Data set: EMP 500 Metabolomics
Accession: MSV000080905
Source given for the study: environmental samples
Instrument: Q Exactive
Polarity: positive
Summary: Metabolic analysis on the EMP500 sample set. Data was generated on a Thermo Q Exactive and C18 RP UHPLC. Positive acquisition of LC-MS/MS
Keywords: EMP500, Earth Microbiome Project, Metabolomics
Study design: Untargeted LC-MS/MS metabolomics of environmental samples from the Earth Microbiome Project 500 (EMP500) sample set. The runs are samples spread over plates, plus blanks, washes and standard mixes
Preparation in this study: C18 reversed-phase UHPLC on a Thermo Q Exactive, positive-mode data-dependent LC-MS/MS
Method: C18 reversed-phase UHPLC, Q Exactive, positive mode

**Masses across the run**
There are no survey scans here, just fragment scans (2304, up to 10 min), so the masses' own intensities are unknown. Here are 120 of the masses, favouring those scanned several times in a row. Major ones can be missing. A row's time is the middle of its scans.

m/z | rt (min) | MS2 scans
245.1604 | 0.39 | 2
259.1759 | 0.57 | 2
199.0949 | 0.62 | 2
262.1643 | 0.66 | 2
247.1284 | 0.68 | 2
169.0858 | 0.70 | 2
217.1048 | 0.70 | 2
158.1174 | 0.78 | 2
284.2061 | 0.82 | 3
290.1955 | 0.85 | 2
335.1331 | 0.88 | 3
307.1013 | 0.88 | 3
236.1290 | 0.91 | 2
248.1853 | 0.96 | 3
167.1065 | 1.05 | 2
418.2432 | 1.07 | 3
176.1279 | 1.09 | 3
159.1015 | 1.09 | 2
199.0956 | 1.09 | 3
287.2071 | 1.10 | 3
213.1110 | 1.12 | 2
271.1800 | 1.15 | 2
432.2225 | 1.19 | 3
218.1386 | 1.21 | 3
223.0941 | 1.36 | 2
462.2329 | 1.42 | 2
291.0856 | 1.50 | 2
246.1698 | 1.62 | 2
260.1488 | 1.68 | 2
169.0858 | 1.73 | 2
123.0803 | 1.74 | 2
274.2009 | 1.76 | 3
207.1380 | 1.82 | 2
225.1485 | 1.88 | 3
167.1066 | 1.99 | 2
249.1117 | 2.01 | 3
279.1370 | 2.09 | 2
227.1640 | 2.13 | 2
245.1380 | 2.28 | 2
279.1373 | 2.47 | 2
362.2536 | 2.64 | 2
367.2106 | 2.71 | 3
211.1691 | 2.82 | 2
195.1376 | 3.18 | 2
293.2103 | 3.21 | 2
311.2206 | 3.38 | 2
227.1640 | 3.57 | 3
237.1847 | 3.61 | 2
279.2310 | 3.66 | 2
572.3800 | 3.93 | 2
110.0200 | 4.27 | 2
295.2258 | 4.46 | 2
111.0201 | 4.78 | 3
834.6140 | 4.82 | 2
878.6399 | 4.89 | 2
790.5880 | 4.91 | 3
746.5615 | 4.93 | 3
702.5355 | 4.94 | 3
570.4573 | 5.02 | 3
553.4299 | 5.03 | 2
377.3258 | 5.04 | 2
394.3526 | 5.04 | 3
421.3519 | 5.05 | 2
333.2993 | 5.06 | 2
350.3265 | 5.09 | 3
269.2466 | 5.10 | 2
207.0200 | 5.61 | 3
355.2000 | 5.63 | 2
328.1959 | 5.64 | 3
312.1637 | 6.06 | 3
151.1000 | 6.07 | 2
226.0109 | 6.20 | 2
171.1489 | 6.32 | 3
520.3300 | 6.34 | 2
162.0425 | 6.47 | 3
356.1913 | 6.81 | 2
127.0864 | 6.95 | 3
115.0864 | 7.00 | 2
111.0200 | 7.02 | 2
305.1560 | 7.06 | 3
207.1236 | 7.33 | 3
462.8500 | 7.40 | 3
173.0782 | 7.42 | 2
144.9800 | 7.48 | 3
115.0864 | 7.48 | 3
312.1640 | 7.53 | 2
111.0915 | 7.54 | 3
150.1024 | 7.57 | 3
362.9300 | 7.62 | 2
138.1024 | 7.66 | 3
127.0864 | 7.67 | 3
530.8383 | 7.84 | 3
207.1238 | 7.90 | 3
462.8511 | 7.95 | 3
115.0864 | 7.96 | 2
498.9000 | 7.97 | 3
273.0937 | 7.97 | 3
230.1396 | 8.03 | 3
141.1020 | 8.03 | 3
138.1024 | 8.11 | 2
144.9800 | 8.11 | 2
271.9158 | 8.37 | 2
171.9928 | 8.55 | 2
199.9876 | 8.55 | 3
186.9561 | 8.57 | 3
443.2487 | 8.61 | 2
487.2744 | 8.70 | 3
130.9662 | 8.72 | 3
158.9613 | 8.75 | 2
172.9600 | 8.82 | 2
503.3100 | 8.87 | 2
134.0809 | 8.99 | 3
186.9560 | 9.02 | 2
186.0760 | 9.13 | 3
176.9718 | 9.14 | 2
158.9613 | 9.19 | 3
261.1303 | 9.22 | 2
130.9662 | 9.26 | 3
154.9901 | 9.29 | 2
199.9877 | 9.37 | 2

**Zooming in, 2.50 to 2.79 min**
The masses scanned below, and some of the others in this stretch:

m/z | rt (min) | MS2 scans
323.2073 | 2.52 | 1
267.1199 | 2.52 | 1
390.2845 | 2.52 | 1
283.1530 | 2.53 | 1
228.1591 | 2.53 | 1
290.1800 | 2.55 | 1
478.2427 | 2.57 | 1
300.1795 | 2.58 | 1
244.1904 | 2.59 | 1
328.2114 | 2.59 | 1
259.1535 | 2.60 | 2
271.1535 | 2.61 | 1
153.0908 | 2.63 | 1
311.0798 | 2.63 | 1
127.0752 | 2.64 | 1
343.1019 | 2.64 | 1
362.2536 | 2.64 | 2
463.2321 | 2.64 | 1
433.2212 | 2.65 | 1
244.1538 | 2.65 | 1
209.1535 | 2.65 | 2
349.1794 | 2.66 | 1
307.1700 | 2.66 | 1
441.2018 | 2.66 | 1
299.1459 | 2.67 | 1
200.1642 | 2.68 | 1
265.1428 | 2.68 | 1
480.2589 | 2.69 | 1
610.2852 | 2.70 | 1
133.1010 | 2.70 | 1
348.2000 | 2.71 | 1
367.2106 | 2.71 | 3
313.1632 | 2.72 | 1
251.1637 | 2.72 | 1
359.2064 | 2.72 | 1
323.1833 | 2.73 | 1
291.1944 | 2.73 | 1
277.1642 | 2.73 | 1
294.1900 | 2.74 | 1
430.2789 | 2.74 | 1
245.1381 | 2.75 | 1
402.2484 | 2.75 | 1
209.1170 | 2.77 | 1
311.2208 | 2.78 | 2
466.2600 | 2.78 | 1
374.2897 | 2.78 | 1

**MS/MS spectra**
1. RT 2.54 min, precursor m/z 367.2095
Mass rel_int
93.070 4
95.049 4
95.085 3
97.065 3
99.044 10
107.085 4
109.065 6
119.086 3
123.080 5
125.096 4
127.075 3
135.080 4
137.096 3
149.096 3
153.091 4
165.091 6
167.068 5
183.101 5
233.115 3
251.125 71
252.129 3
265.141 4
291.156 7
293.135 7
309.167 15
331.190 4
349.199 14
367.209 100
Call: C18H32NaO6+; most likely C18H32O6 as [M+Na]+. No structure assigned. This ion alone may not settle the call. Estimated probability 0.92.
Annotated peaks:
  93.070 = C7H9+
  95.049 = C6H7O+
  97.065 = C6H9O+
  99.044 = C5H7O2+
  107.085 = C8H11+
  109.065 = C7H9O+
  123.080 = C8H11O+
  125.096 = C8H13O+
  127.075 = C7H11O2+
  135.080 = C9H11O+
  137.096 = C9H13O+
  149.096 = C10H13O+
  153.091 = C9H13O2+
  165.091 = C10H13O2+
  167.068 = C7H12NaO3+
  183.101 = C10H15O3+ (C8H17NaO3 lost)
  233.115 = C12H18NaO3+ (C6H14O3 lost)
  251.125 = C12H20NaO4+ (C6H12O2 lost)
  265.141 = C13H22NaO4+ (C5H10O2 lost)
  291.156 = C15H24NaO4+ (C3H8O2 lost)
  293.135 = C14H22NaO5+ (C4H10O lost)
  309.167 = C15H26NaO5+ (C3H6O lost)
  349.199 = C18H30NaO5+ (H2O lost)
  367.209 = C18H32NaO6+ (precursor)

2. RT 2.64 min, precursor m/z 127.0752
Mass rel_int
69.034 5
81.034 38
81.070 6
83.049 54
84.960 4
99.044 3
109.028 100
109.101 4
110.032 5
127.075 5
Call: Composition C7H11O2+; not identified further.

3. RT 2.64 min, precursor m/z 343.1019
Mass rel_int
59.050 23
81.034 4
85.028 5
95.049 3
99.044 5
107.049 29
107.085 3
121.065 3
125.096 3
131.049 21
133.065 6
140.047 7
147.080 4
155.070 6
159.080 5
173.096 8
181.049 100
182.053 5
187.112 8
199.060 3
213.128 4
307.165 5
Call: C15H19O9+; most likely C15H18O9 as [M+H]+. No structure assigned. Estimated probability 0.82.
Annotated peaks:
  59.050 = C3H7O+
  81.034 = C5H5O+
  85.028 = C4H5O2+
  99.044 = C5H7O2+
  107.049 = C7H7O+
  131.049 = C9H7O+
  133.065 = C9H9O+
  147.080 = C10H11O+ (C5H8O8 lost)
  155.070 = C8H11O3+ (C7H8O6 lost)
  159.080 = C11H11O+ (C4H8O8 lost)
  173.096 = C12H13O+ (C3H6O8 lost)
  181.049 = C9H9O4+ (C6H10O5 lost)
  187.112 = C13H15O+ (C2H4O8 lost)

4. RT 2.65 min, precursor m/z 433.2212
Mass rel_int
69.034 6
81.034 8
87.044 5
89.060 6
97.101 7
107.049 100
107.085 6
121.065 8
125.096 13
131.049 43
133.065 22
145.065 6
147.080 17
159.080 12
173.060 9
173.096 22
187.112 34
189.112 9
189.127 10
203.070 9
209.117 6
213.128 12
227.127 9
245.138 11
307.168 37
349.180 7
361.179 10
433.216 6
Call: C24H33O7+; most likely C24H32O7 as [M+H]+. No structure assigned. Estimated probability 0.78.
Annotated peaks:
  69.034 = C4H5O+
  81.034 = C5H5O+
  87.044 = C4H7O2+
  97.101 = C7H13+
  107.049 = C7H7O+
  107.085 = C8H11+
  121.065 = C8H9O+
  125.096 = C8H13O+
  131.049 = C9H7O+
  133.065 = C9H9O+
  145.065 = C10H9O+
  147.080 = C10H11O+
  159.080 = C11H11O+
  173.060 = C11H9O2+
  173.096 = C12H13O+
  187.112 = C13H15O+
  189.112 = C9H17O4+
  189.127 = C13H17O+
  203.070 = C12H11O3+
  209.117 = C12H17O3+
  213.128 = C15H17O+
  227.127 = C12H19O4+
  245.138 = C12H21O5+ (C12H12O2 lost)
  307.168 = C21H23O2+
  349.180 = C23H25O3+
  361.179 = C24H25O3+

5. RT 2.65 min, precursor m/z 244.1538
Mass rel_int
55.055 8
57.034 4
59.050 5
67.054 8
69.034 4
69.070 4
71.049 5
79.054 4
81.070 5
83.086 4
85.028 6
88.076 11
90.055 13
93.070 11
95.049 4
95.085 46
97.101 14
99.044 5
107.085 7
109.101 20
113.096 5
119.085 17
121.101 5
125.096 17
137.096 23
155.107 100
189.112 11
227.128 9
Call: Composition C12H22NO4+; not identified further. Estimated probability 1.00.
Annotated peaks:
  55.055 = C4H7+ (C8H15NO4 lost)
  57.034 = C3H5O+ (C9H17NO3 lost)
  59.050 = C3H7O+ (C9H15NO3 lost)
  67.054 = C5H7+ (C7H15NO4 lost)
  69.034 = C4H5O+ (C8H17NO3 lost)
  71.049 = C4H7O+ (C8H15NO3 lost)
  81.070 = C6H9+ (C6H13NO4 lost)
  83.086 = C6H11+ (C6H11NO4 lost)
  85.028 = C4H5O2+ (C8H17NO2 lost)
  88.076 = C4H10NO+ (C8H12O3 lost)
  90.055 = C3H8NO2+ (C9H14O2 lost)
  93.070 = C7H9+ (C5H13NO4 lost)
  95.049 = C6H7O+ (C6H15NO3 lost)
  95.085 = C7H11+ (C5H11NO4 lost)
  97.101 = C7H13+ (C5H9NO4 lost)
  99.044 = C5H7O2+ (C7H15NO2 lost)
  107.085 = C8H11+ (C4H11NO4 lost)
  109.101 = C8H13+ (C4H9NO4 lost)
  113.096 = C7H13O+ (C5H9NO3 lost)
  119.085 = C9H11+
  121.101 = C9H13+ (C3H9NO4 lost)
  125.096 = C8H13O+ (C4H9NO3 lost)
  137.096 = C9H13O+ (C3H9NO3 lost)
  155.107 = C9H15O2+ (C3H7NO2 lost)
  189.112 = C9H17O4+ (C3H5N lost)
  227.128 = C12H19O4+ (NH3 lost)

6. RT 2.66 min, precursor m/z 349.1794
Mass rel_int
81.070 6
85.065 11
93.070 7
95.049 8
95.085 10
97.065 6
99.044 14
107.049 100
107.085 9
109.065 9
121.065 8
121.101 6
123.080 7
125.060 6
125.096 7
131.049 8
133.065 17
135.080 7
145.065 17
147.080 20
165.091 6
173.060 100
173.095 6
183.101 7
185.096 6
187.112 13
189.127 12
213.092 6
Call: Tentative composition C23H25O3+. Estimated probability 0.58.
Annotated peaks:
  81.070 = C6H9+
  85.065 = C5H9O+
  93.070 = C7H9+
  95.049 = C6H7O+
  95.085 = C7H11+
  97.065 = C6H9O+
  99.044 = C5H7O2+
  107.049 = C7H7O+
  107.085 = C8H11+
  109.065 = C7H9O+
  121.065 = C8H9O+
  121.101 = C9H13+
  123.080 = C8H11O+
  125.060 = C7H9O2+
  125.096 = C8H13O+
  131.049 = C9H7O+
  133.065 = C9H9O+
  135.080 = C9H11O+
  145.065 = C10H9O+
  147.080 = C10H11O+
  165.091 = C10H13O2+ (C13H12O lost)
  173.060 = C11H9O2+ (C12H16O lost)
  183.101 = C10H15O3+ (C13H10 lost)
  185.096 = C13H13O+ (C10H12O2 lost)
  187.112 = C13H15O+ (C10H10O2 lost)
  189.127 = C13H17O+ (C10H8O2 lost)
  213.092 = C14H13O2+ (C9H12O lost)

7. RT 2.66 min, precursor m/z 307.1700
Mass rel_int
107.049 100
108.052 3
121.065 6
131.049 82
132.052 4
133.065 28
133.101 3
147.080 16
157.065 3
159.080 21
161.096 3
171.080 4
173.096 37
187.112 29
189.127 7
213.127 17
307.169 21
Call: Composition C21H23O2+; not identified further. Estimated probability 0.98.
Annotated peaks:
  107.049 = C7H7O+
  121.065 = C8H9O+ (C13H14O lost)
  131.049 = C9H7O+ (C12H16O lost)
  133.065 = C9H9O+ (C12H14O lost)
  147.080 = C10H11O+ (C11H12O lost)
  159.080 = C11H11O+ (C10H12O lost)
  171.080 = C12H11O+ (C9H12O lost)
  173.096 = C12H13O+ (C9H10O lost)
  187.112 = C13H15O+ (C8H8O lost)
  189.127 = C13H17O+ (C8H6O lost)
  213.127 = C15H17O+ (C6H6O lost)
  307.169 = C21H23O2+ (precursor)

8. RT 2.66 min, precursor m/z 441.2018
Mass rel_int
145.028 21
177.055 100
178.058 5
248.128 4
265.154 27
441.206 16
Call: Level 3: C24H28N2O6 | [M+H]+ | Diferuloyl putrescine or isomer | COc1cc(C=CC(=O)NCCCCNC(=O)C=Cc2ccc(O)c(OC)c2)ccc1O. Compound class: Benzenoids / Phenols.
Annotated peaks:
  145.028 = C9H5O2+
  177.055 = C10H9O3+
  248.128 = C14H18NO3+ (C10H11NO3 lost)
  265.154 = C14H21N2O3+ (C10H8O3 lost)
  441.206 = C24H29N2O6+ (precursor)

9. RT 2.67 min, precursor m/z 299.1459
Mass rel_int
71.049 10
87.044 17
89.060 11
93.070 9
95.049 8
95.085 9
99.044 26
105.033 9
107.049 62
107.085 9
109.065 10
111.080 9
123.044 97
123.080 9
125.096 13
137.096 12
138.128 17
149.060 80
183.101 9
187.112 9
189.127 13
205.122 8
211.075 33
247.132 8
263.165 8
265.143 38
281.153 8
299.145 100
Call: Low-mass fragments fit 138.128 C9H16N+, 137.096 C9H13O+, 109.065 C7H9O+, 107.085 C8H11+, 99.044 C5H7O2+, 95.085 C7H11+, 95.049 C6H7O+, 93.070 C7H9+, 89.060 C4H9O2+, 87.044 C4H7O2+, 71.049 C4H7O+.

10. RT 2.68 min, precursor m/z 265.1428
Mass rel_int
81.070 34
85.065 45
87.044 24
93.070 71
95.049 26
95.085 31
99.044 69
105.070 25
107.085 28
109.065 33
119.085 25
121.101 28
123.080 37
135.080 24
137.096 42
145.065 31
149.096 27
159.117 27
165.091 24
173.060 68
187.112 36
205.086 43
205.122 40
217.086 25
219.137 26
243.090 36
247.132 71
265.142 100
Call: Composition C15H21O4+; not identified further. A better scan would help confirm this. Estimated probability 0.98.
Annotated peaks:
  81.070 = C6H9+ (C9H12O4 lost)
  85.065 = C5H9O+ (C10H12O3 lost)
  87.044 = C4H7O2+ (C11H14O2 lost)
  93.070 = C7H9+ (C8H12O4 lost)
  95.049 = C6H7O+ (C9H14O3 lost)
  95.085 = C7H11+ (C8H10O4 lost)
  99.044 = C5H7O2+ (C10H14O2 lost)
  105.070 = C8H9+ (C7H12O4 lost)
  107.085 = C8H11+ (C7H10O4 lost)
  109.065 = C7H9O+ (C8H12O3 lost)
  119.085 = C9H11+ (C6H10O4 lost)
  121.101 = C9H13+ (C6H8O4 lost)
  123.080 = C8H11O+ (C7H10O3 lost)
  135.080 = C9H11O+ (C6H10O3 lost)
  137.096 = C9H13O+ (C6H8O3 lost)
  145.065 = C10H9O+ (C5H12O3 lost)
  149.096 = C10H13O+ (C5H8O3 lost)
  159.117 = C12H15+ (C3H6O4 lost)
  165.091 = C10H13O2+ (C5H8O2 lost)
  187.112 = C13H15O+ (C2H6O3 lost)
  205.086 = C12H13O3+ (C3H8O lost)
  205.122 = C13H17O2+ (C2H4O2 lost)
  217.086 = C13H13O3+
  219.137 = C14H19O2+ (CH2O2 lost)
  247.132 = C15H19O3+ (H2O lost)
  265.142 = C15H21O4+ (precursor)

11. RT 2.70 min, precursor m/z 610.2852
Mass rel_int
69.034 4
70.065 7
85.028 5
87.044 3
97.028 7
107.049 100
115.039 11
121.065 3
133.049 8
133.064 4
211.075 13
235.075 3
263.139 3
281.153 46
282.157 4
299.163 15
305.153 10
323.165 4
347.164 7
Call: [M+NH4]+ of C30H40O12; a weak lead is Aceroside III, OCC1(O)COC(OCC2OC(OC3CCCCc4ccc(O)c(c4)Oc4ccc(cc4)CC3)C(O)C(O)C2O)C1O or something close to it. Estimated probability 0.51.
Annotated peaks:
  69.034 = C4H5O+
  85.028 = C4H5O2+
  97.028 = C5H5O2+
  107.049 = C7H7O+
  115.039 = C5H7O3+
  133.049 = C5H9O4+
  133.064 = C9H9O+
  211.075 = C14H11O2+
  281.153 = C19H21O2+
  299.163 = C19H23O3+
  305.153 = C21H21O2+
Chance of each structure for C30H40O12 [M+NH4]+:
  Aceroside III, OCC1(O)COC(OCC2OC(OC3CCCCc4ccc(O)c(c4)Oc4ccc(cc4)CC3)C(O)C(O)C2O)C1O, p=0.26
  OCC1(O)COC(OCC2OC(OC3CCCCc4ccc(O)c(c4)Oc4cccc(c4)CC3)C(O)C(O)C2O)C1O, p=0.07
  none of these, p=0.67

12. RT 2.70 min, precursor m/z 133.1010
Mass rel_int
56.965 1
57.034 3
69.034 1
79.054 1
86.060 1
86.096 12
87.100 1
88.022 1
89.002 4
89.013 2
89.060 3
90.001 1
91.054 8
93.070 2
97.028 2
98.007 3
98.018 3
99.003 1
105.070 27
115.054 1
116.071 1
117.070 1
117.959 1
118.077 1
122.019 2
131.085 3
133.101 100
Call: Losses from the precursor: C2H4 to 105.070, C3H6 to 91.054. Low-mass fragments fit 131.085 C10H11+, 105.070 C8H9+, 93.070 C7H9+, 91.054 C7H7+.

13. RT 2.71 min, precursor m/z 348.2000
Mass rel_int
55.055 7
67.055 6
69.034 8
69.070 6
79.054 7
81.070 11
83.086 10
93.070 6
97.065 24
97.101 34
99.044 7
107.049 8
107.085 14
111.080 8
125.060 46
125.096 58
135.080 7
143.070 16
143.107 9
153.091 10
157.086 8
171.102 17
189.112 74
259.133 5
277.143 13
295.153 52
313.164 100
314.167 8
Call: Tentative composition C16H30NO7+.
Annotated peaks:
  55.055 = C4H7+
  67.055 = C5H7+
  69.034 = C4H5O+
  69.070 = C5H9+
  79.054 = C6H7+
  81.070 = C6H9+
  83.086 = C6H11+
  93.070 = C7H9+
  97.065 = C6H9O+
  97.101 = C7H13+
  99.044 = C5H7O2+
  107.049 = C7H7O+
  107.085 = C8H11+
  111.080 = C7H11O+
  125.060 = C7H9O2+
  125.096 = C8H13O+
  135.080 = C9H11O+
  143.070 = C7H11O3+
  143.107 = C8H15O2+
  153.091 = C9H13O2+ (C7H17NO5 lost)
  157.086 = C8H13O3+ (C8H17NO4 lost)
  171.102 = C9H15O3+ (C7H15NO4 lost)
  189.112 = C9H17O4+ (C7H13NO3 lost)
  259.133 = C16H19O3+
  277.143 = C16H21O4+
  295.153 = C16H23O5+ (2 H2O + NH3 lost)
  313.164 = C16H25O6+ (H2O + NH3 lost)

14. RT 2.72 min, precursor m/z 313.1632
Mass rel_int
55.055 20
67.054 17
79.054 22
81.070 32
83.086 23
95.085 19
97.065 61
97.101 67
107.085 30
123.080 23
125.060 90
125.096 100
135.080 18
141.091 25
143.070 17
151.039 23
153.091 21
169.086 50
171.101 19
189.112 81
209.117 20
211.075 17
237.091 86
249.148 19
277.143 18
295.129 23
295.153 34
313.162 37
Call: Tentative composition C16H25O6+. May be an in-source fragment. Estimated probability 0.56.
Annotated peaks:
  55.055 = C4H7+
  67.054 = C5H7+
  79.054 = C6H7+
  81.070 = C6H9+
  83.086 = C6H11+
  95.085 = C7H11+
  97.065 = C6H9O+
  97.101 = C7H13+
  107.085 = C8H11+
  123.080 = C8H11O+ (C8H14O5 lost)
  125.060 = C7H9O2+ (C9H16O4 lost)
  125.096 = C8H13O+ (C8H12O5 lost)
  135.080 = C9H11O+ (C7H14O5 lost)
  141.091 = C8H13O2+ (C8H12O4 lost)
  143.070 = C7H11O3+ (C9H14O3 lost)
  151.039 = C8H7O3+ (C8H18O3 lost)
  153.091 = C9H13O2+ (C7H12O4 lost)
  169.086 = C9H13O3+ (C7H12O3 lost)
  171.101 = C9H15O3+ (C7H10O3 lost)
  189.112 = C9H17O4+ (C7H8O2 lost)
  209.117 = C12H17O3+ (C4H8O3 lost)
  211.075 = C14H11O2+
  249.148 = C15H21O3+ (CH2O2 + H2O lost)
  277.143 = C16H21O4+ (2 H2O lost)
  295.153 = C16H23O5+ (H2O lost)
  313.162 = C16H25O6+ (precursor)

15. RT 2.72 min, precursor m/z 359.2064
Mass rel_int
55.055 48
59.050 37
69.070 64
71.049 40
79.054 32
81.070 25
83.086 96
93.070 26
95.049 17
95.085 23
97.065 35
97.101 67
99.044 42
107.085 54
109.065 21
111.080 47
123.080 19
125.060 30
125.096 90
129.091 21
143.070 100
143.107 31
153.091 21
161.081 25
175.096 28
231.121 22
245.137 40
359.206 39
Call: C18H31O7+; most likely C18H30O7 as [M+H]+. No structure assigned. A better scan would help confirm this. Estimated probability 0.73.
Annotated peaks:
  55.055 = C4H7+
  59.050 = C3H7O+
  69.070 = C5H9+
  71.049 = C4H7O+
  79.054 = C6H7+
  81.070 = C6H9+
  83.086 = C6H11+
  93.070 = C7H9+
  95.049 = C6H7O+
  95.085 = C7H11+
  97.065 = C6H9O+
  97.101 = C7H13+
  99.044 = C5H7O2+
  107.085 = C8H11+
  109.065 = C7H9O+
  111.080 = C7H11O+
  123.080 = C8H11O+
  125.060 = C7H9O2+
  125.096 = C8H13O+
  129.091 = C7H13O2+
  143.070 = C7H11O3+
  143.107 = C8H15O2+
  153.091 = C9H13O2+
  161.081 = C7H13O4+ (C11H18O3 lost)
  175.096 = C8H15O4+ (C10H16O3 lost)
  245.137 = C12H21O5+ (C6H10O2 lost)
  359.206 = C18H31O7+ (precursor)

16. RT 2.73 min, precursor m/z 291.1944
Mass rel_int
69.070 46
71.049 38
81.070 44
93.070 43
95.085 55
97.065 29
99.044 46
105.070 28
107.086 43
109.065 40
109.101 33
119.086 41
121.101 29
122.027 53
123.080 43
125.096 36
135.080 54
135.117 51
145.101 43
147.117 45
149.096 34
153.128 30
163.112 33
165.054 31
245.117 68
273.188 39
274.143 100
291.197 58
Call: C18H27O3+; most likely C18H26O3 as [M+H]+. No structure assigned. Estimated probability 0.84.
Annotated peaks:
  69.070 = C5H9+
  71.049 = C4H7O+
  81.070 = C6H9+
  93.070 = C7H9+ (C11H18O3 lost)
  95.085 = C7H11+ (C11H16O3 lost)
  97.065 = C6H9O+ (C12H18O2 lost)
  99.044 = C5H7O2+ (C13H20O lost)
  105.070 = C8H9+ (C10H18O3 lost)
  107.086 = C8H11+ (C10H16O3 lost)
  109.065 = C7H9O+ (C11H18O2 lost)
  109.101 = C8H13+ (C10H14O3 lost)
  119.086 = C9H11+ (C9H16O3 lost)
  121.101 = C9H13+ (C9H14O3 lost)
  123.080 = C8H11O+ (C10H16O2 lost)
  125.096 = C8H13O+ (C10H14O2 lost)
  135.080 = C9H11O+ (C9H16O2 lost)
  135.117 = C10H15+ (C8H12O3 lost)
  145.101 = C11H13+ (C7H14O3 lost)
  147.117 = C11H15+ (C7H12O3 lost)
  149.096 = C10H13O+ (C8H14O2 lost)
  153.128 = C10H17O+ (C8H10O2 lost)
  163.112 = C11H15O+ (C7H12O2 lost)
  165.054 = C9H9O3+ (C9H18 lost)
  291.197 = C18H27O3+ (precursor)

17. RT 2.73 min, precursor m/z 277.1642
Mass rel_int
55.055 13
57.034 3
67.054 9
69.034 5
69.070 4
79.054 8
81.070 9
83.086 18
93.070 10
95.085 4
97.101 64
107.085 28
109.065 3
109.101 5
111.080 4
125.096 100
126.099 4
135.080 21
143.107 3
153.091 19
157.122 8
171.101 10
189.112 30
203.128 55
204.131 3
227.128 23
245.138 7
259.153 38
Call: C13H25O6+; most likely C13H24O6 as [M+H]+. No structure assigned. Estimated probability 0.99.
Annotated peaks:
  55.055 = C4H7+
  67.054 = C5H7+
  69.034 = C4H5O+
  69.070 = C5H9+
  79.054 = C6H7+
  81.070 = C6H9+ (C7H16O6 lost)
  83.086 = C6H11+ (C7H14O6 lost)
  93.070 = C7H9+
  97.101 = C7H13+ (C6H12O6 lost)
  107.085 = C8H11+
  109.101 = C8H13+ (C5H12O6 lost)
  125.096 = C8H13O+ (C5H12O5 lost)
  135.080 = C9H11O+
  157.122 = C9H17O2+ (C4H8O4 lost)
  171.101 = C9H15O3+ (C4H10O3 lost)
  189.112 = C9H17O4+ (C4H8O2 lost)
  203.128 = C10H19O4+ (C3H6O2 lost)
  227.128 = C12H19O4+
  245.138 = C12H21O5+ (CH4O lost)
  259.153 = C13H23O5+ (H2O lost)
Chance of each structure for C13H24O6 [M+H]+:
  9-O-(2,3-dihydroxypropyl) 1-O-methyl nonanedioate, COC(=O)CCCCCCCC(=O)OCC(O)CO (in silico), p=0.14
  none of these, p=0.86

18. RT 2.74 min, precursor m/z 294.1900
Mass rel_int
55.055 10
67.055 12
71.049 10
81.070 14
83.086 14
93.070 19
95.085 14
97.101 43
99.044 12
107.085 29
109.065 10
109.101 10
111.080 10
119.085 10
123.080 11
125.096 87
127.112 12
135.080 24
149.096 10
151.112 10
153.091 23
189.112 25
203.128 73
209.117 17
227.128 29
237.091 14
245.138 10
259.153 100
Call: Elutes with scan 17, and the two masses fit one molecule, C13H24O6, as [M+H]+ there and [M+NH4]+ here. Likely the lipid MG 10:1;O2 (C13H24O6, [M+NH4]+). Estimated probability 0.75.
Annotated peaks:
  55.055 = C4H7+
  67.055 = C5H7+
  71.049 = C4H7O+
  81.070 = C6H9+
  83.086 = C6H11+
  93.070 = C7H9+
  95.085 = C7H11+
  97.101 = C7H13+ (C6H15NO6 lost)
  99.044 = C5H7O2+
  107.085 = C8H11+
  109.065 = C7H9O+
  109.101 = C8H13+
  111.080 = C7H11O+
  119.085 = C9H11+
  123.080 = C8H11O+
  125.096 = C8H13O+
  127.112 = C8H15O+ (C5H13NO5 lost)
  135.080 = C9H11O+
  149.096 = C10H13O+
  151.112 = C10H15O+
  153.091 = C9H13O2+
  189.112 = C9H17O4+ (C4H11NO2 lost)
  203.128 = C10H19O4+ (C3H9NO2 lost)
  209.117 = C12H17O3+
  227.128 = C12H19O4+
  245.138 = C12H21O5+
  259.153 = C13H23O5+ (H2O + NH3 lost)

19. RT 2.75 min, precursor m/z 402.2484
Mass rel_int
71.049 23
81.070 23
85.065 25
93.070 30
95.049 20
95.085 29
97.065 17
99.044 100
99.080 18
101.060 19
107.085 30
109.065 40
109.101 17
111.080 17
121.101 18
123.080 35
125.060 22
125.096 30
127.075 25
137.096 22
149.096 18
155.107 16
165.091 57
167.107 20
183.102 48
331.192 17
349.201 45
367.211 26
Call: C20H36NO7+; most likely C20H32O7 as [M+NH4]+. No structure assigned. Estimated probability 0.98.
Annotated peaks:
  71.049 = C4H7O+
  81.070 = C6H9+
  85.065 = C5H9O+
  93.070 = C7H9+
  95.049 = C6H7O+
  95.085 = C7H11+
  97.065 = C6H9O+
  99.044 = C5H7O2+
  99.080 = C6H11O+
  101.060 = C5H9O2+
  107.085 = C8H11+
  109.065 = C7H9O+
  109.101 = C8H13+
  111.080 = C7H11O+
  121.101 = C9H13+
  123.080 = C8H11O+
  125.060 = C7H9O2+
  125.096 = C8H13O+
  127.075 = C7H11O2+
  137.096 = C9H13O+
  149.096 = C10H13O+
  155.107 = C9H15O2+
  165.091 = C10H13O2+
  167.107 = C10H15O2+
  183.102 = C10H15O3+
  331.192 = C20H27O4+
  349.201 = C20H29O5+ (2 H2O + NH3 lost)
  367.211 = C20H31O6+ (H2O + NH3 lost)

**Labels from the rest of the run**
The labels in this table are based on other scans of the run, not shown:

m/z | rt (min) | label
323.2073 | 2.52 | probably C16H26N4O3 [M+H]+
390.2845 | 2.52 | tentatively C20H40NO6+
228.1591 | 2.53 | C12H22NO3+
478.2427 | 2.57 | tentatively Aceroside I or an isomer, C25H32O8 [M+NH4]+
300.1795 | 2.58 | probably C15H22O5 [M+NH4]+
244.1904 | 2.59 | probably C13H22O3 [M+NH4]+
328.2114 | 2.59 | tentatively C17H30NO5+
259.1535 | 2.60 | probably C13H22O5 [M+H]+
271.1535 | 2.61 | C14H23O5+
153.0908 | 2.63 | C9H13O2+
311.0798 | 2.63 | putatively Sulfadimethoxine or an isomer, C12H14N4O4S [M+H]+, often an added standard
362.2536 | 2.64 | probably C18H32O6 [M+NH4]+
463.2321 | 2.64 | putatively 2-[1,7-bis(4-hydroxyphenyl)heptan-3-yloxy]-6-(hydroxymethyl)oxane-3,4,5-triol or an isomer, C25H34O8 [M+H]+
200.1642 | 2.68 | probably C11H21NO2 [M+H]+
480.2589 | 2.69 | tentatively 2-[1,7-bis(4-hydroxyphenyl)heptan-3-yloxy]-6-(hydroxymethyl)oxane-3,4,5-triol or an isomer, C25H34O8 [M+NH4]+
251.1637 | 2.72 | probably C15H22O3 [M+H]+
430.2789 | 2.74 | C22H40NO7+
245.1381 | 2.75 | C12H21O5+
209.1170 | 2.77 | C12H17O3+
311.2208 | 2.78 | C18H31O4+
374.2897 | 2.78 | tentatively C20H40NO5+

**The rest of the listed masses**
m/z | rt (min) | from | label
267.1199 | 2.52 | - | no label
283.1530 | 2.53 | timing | probably [M+H]+ of the molecule that gives 300.1795 (C15H22O5)
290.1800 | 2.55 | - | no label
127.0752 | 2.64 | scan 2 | probably C7H11O2+
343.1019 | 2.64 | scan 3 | probably C15H18O9 [M+H]+
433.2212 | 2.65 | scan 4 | probably C24H32O7 [M+H]+
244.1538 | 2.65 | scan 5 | C12H22NO4+
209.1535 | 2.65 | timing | probably [M+H-H2O]+ of the molecule that gives 244.1904 (C13H22O3)
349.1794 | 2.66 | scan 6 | tentatively C23H25O3+
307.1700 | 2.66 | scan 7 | C21H23O2+
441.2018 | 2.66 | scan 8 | tentatively Diferuloyl putrescine or an isomer, C24H28N2O6 [M+H]+
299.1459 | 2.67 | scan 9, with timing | probably [M+Na]+ of the molecule that gives 294.1900 (likely MG 10:1;O2)
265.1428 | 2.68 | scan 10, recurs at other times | probably C15H21O4+ (perhaps background, or a peak's tail)
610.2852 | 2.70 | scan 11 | tentatively Aceroside III or an isomer, C30H40O12 [M+NH4]+
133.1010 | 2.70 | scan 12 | no label
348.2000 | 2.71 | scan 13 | tentatively C16H30NO7+
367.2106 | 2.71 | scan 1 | probably C18H32O6 [M+Na]+
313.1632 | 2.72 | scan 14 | tentatively C16H25O6+
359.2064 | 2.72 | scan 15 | probably C18H30O7 [M+H]+
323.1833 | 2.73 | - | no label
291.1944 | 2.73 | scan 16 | probably C18H26O3 [M+H]+
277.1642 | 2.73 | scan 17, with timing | probably [M+H]+ of the molecule that gives 294.1900 (likely MG 10:1;O2)
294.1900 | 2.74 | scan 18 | likely MG 10:1;O2, C13H24O6 [M+NH4]+
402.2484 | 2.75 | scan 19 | probably C20H32O7 [M+NH4]+
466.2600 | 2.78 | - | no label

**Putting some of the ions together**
- At 2.58 min, 2 masses probably come from one molecule, C15H22O5: 300.1795 [M+NH4]+ and 283.1530 [M+H]+.
- At 2.59 min, 2 masses probably come from one molecule, C13H22O3: 244.1904 [M+NH4]+ and 209.1535 [M+H-H2O]+.
- At 2.74 min, 3 masses probably come from one molecule, likely MG 10:1;O2 (C13H24O6): 294.1900 [M+NH4]+, 277.1642 [M+H]+ and 299.1459 [M+Na]+.